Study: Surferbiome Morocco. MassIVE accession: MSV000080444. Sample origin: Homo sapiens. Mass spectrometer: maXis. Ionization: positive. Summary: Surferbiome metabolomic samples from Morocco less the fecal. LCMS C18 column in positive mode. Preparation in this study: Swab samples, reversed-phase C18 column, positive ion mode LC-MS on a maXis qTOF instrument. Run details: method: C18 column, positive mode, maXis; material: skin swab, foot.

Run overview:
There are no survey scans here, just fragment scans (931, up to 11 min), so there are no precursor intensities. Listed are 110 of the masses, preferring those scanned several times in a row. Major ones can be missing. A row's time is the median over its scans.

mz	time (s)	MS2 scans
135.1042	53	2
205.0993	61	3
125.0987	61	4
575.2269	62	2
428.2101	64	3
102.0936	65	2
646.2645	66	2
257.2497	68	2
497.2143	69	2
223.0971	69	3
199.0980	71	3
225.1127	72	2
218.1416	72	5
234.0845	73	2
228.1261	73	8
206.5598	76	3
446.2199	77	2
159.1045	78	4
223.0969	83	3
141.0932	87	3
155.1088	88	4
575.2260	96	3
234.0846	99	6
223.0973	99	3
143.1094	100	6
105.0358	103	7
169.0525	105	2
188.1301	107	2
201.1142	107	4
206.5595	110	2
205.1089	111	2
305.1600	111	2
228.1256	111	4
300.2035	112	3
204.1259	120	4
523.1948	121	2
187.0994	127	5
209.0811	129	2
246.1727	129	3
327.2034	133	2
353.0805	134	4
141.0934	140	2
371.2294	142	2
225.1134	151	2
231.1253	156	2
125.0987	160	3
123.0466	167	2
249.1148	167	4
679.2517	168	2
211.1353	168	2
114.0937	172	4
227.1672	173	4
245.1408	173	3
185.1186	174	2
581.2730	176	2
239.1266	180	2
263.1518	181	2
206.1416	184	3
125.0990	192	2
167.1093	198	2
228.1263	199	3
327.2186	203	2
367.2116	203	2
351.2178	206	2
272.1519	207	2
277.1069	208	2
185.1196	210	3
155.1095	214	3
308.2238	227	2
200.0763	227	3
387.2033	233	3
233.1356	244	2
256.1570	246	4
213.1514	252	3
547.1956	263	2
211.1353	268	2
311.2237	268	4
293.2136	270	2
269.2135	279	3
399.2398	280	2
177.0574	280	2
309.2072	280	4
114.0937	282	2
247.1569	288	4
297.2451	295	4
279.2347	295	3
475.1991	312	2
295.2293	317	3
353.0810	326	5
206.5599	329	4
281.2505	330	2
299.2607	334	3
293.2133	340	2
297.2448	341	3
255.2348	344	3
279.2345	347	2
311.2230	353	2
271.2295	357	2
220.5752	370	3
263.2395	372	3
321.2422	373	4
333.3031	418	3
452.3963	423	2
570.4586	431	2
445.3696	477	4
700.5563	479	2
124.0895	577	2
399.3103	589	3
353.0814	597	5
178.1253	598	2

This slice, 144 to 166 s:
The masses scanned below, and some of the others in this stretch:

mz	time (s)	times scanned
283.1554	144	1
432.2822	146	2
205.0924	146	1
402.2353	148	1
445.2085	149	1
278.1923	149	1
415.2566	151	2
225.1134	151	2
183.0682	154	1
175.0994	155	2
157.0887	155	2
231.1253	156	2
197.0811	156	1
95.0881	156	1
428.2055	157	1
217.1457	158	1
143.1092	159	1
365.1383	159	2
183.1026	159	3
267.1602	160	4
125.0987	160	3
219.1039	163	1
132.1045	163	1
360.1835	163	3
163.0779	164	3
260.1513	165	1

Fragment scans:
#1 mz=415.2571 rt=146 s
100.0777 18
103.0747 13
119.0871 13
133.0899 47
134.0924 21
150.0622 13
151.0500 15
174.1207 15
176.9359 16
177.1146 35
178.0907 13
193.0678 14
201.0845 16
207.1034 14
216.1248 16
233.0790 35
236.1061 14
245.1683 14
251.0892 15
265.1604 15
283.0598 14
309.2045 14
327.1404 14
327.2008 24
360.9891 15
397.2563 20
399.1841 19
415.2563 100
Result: Tentative composition C18H39O10+. A better scan would help confirm this. Some main peaks are unassigned, so the spectrum may be mixed.

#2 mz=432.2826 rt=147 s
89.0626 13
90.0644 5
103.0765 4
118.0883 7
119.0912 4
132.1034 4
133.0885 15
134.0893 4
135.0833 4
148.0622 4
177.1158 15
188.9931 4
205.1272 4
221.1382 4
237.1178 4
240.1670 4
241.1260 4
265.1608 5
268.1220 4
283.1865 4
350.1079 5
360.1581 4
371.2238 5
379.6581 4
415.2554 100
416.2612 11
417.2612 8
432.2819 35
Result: Likely Nonaethylene glycol, OCCOCCOCCOCCOCCOCCOCCOCCOCCO (C18H38O10, [M+NH4]+). Likely class: Organooxygen compounds.
Candidates for C18H38O10 [M+NH4]+, with the chance of each:
  Nonaethylene glycol, OCCOCCOCCOCCOCCOCCOCCOCCOCCO, p=81%
  not listed, p=19%
Peak formulas, by exact mass:
  432.2819 precursor
  415.2554 C18H39O10+ loss of NH3
  135.0833 C9H11O+
  133.0885 C6H13O3+ (*CCOCCOCCO)

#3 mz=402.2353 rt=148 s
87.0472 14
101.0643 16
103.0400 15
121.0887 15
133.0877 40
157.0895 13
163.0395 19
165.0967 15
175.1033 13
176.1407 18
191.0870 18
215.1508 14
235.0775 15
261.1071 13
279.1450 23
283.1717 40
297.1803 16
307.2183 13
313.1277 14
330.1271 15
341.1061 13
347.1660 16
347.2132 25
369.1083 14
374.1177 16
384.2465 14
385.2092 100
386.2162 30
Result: Precursor loses NH3 to 385.2092.

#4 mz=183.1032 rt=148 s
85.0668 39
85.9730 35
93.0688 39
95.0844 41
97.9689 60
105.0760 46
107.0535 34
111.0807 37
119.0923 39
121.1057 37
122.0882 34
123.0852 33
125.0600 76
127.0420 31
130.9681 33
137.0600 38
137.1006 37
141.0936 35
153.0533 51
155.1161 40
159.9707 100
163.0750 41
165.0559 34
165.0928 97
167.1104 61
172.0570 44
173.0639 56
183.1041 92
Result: Composition C10H15O3+; not identified further. Some main peaks are unassigned, so the spectrum may be mixed.

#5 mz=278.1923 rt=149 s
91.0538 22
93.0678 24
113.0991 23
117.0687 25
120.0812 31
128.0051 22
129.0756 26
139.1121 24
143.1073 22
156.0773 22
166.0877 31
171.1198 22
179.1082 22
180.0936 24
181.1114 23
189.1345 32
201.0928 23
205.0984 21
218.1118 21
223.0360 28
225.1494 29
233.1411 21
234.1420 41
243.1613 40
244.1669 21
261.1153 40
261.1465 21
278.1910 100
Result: Tentative composition C20H24N+. Some main peaks are unassigned, so the spectrum may be mixed.

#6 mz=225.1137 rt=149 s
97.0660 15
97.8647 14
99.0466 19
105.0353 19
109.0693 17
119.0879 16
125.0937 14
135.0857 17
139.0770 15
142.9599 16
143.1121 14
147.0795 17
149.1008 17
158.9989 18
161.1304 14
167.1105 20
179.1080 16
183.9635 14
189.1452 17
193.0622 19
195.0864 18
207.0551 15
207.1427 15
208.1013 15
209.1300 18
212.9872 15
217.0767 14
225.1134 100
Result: Tentative composition C12H17O4+. Some main peaks are unassigned, so the spectrum may be mixed.

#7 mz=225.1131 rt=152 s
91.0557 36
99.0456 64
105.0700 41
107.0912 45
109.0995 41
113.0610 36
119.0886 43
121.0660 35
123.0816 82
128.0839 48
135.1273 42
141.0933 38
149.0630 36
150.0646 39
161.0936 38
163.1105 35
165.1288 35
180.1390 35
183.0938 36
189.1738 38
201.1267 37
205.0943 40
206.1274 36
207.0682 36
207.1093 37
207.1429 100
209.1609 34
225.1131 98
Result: Tentative composition C12H17O4+. Some main peaks are unassigned, so the spectrum may be mixed.

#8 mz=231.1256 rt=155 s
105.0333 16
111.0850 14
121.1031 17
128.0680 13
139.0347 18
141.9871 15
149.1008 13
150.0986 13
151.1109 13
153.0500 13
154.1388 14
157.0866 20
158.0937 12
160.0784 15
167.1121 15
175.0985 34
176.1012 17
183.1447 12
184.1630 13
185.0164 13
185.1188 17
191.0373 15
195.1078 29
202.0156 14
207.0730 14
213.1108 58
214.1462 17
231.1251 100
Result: Tentative composition C11H19O5+. A better scan would help confirm this.

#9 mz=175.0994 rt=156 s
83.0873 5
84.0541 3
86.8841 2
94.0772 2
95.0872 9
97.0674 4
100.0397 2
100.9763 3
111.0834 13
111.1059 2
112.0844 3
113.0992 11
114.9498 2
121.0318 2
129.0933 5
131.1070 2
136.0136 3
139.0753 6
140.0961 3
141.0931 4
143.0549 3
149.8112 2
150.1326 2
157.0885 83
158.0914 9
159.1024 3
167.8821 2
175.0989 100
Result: Ion C8H15O4+, likely [M+H]+ of C8H14O4; structure open.
Candidates for C8H14O4 [M+H]+, with the chance of each:
  Suberic acid, O=C(O)CCCCCCC(=O)O, p=27%
  not listed, p=73%
Peak formulas, by exact mass:
  175.0989 precursor
  157.0885 C8H13O3+ loss of H2O
  139.0753 C8H11O2+ loss of 2 H2O
  129.0933 C7H13O2+ loss of CH2O2
  97.0674 C6H9O+ loss of C2H6O3
  95.0872 C7H11+ loss of CH4O4
  83.0873 C6H11+ loss of C2H4O4

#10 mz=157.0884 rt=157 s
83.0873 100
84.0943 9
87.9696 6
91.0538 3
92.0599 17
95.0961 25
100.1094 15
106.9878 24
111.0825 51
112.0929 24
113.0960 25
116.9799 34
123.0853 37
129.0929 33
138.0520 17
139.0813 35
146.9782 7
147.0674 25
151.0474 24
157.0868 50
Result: Composition C8H13O3+; not identified further. A better scan would help confirm this.

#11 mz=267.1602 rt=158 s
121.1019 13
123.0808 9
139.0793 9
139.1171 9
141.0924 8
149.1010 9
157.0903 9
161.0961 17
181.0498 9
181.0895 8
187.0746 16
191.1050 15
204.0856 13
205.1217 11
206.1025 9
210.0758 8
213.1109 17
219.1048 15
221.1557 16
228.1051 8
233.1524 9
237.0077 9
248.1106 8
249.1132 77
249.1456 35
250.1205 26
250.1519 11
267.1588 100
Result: Tentative composition C15H23O4+. A better scan would help confirm this.

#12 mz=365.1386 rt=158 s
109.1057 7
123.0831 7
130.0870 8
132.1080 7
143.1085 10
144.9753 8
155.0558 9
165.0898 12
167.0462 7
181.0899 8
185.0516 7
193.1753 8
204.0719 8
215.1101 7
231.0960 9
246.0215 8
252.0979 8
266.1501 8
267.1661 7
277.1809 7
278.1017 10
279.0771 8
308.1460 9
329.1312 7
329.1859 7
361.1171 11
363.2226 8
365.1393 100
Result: Composition C20H22NaO5+; not identified further. This ion alone may not settle the call.

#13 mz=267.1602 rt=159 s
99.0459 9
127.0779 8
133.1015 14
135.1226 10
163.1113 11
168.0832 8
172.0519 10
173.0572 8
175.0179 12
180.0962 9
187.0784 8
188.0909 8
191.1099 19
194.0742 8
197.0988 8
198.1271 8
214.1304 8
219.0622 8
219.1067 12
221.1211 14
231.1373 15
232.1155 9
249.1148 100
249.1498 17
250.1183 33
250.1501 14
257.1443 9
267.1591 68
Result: Tentative composition C15H23O4+.

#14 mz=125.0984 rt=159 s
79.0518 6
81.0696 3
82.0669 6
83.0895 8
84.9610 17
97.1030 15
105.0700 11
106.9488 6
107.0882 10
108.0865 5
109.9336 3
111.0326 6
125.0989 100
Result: Precursor loses H2O to 107.0882, CO to 97.1030. Fragments with one fitting formula: 97.1030 C7H13+, 82.0669 C5H8N+.

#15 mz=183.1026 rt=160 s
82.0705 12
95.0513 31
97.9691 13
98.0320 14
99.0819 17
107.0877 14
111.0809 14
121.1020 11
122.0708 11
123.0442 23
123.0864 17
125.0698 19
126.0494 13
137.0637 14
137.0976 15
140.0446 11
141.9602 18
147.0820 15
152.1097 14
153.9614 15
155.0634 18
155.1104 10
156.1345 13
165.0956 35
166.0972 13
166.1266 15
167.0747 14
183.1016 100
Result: Composition C10H15O3+; not identified further.

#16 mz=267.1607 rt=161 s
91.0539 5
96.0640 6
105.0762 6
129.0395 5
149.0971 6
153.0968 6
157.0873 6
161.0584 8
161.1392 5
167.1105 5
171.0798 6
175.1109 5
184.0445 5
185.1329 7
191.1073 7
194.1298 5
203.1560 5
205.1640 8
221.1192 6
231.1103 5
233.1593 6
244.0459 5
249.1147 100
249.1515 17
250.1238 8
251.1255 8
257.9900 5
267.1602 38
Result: Tentative composition C15H23O4+. Some main peaks are unassigned, so the spectrum may be mixed.

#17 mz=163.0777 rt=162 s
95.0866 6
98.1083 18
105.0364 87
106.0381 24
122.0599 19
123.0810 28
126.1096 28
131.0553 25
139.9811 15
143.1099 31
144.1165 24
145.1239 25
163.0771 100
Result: Tentative composition C10H11O2+. A better scan would help confirm this. Some main peaks are unassigned, so the spectrum may be mixed.

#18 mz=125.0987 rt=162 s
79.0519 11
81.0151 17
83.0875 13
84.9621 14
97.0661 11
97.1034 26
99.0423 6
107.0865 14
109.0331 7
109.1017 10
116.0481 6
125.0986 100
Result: Precursor loses CO to 97.1034, C2H2O to 83.0875. Fragments with one fitting formula: 97.1034 C7H13+, 83.0875 C6H11+.

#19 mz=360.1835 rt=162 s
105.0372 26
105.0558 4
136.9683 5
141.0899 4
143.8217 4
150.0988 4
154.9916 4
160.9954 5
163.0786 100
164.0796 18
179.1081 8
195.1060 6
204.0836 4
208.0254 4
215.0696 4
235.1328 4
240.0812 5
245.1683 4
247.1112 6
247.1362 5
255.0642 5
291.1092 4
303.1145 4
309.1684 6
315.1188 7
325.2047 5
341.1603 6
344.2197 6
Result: Tentative composition C20H26NO5+. Some main peaks are unassigned, so the spectrum may be mixed.

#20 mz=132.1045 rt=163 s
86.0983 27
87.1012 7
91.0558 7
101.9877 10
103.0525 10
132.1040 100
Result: Precursor loses CH2O2 to 86.0983. Fragments with one fitting formula: 86.0983 C5H12N+. Often a marker: 86.0983 (leucine or isoleucine immonium); isomers are possible.

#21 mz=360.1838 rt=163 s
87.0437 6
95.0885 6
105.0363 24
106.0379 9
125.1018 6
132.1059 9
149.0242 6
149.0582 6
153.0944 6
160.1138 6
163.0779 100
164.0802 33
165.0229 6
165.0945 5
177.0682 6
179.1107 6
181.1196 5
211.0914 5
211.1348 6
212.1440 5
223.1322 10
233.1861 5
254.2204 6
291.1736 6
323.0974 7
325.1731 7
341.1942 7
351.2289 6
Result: Tentative composition C20H26NO5+.
Peak formulas, by exact mass:
  212.1440 C15H18N+ loss of C5H8O5
  211.1348 C12H19O3+ loss of C8H7NO2
  163.0779 C10H11O2+ loss of C10H15NO3
  160.1138 C11H14N+
  149.0242 C8H5O3+
  87.0437 C4H7O2+

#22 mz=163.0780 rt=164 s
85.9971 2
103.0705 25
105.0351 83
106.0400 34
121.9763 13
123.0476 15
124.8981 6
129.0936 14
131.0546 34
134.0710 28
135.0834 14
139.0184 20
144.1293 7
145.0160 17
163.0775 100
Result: Tentative composition C10H11O2+. A better scan would help confirm this.

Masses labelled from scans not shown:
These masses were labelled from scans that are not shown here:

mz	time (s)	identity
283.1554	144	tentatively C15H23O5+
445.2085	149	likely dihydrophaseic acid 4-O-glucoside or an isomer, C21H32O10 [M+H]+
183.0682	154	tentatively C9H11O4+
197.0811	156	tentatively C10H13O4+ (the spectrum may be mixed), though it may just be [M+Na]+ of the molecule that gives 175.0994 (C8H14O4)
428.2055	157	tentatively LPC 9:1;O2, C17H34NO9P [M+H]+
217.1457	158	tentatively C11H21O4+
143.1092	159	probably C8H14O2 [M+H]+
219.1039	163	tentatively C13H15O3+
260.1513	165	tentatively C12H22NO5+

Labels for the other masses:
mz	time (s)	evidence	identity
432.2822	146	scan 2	likely Nonaethylene glycol, C18H38O10 [M+NH4]+, usually a lab contaminant
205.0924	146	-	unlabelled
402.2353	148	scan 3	unlabelled
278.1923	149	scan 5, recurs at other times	tentatively C20H24N+ (the spectrum may be mixed) (perhaps background, or a peak's tail)
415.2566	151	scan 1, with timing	probably [M+H]+ of the molecule that gives 432.2822 (likely Nonaethylene glycol), usually a lab contaminant
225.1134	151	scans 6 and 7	tentatively C12H17O4+ (the spectrum may be mixed)
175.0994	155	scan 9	probably C8H14O4 [M+H]+
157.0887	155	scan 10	probably C8H13O3+
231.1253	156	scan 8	tentatively C11H19O5+
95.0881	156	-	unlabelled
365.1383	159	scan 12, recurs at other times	probably C20H22NaO5+ (perhaps background, or a peak's tail)
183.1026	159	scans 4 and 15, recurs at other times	probably C10H15O3+ (the spectrum may be mixed) (perhaps background, or a peak's tail)
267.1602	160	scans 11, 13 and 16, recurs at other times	tentatively C15H23O4+ (perhaps background, or a peak's tail)
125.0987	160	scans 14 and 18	unlabelled
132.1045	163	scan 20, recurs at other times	unlabelled (perhaps background, or a peak's tail)
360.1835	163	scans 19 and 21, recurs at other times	tentatively C20H26NO5+ (the spectrum may be mixed) (perhaps background, or a peak's tail)
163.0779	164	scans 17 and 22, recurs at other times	tentatively C10H11O2+ (the spectrum may be mixed) (perhaps background, or a peak's tail)

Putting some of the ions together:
- At 146 s, 2 masses probably come from one molecule, likely Nonaethylene glycol (C18H38O10), usually a lab contaminant: 432.2822 [M+NH4]+ and 415.2566 [M+H]+.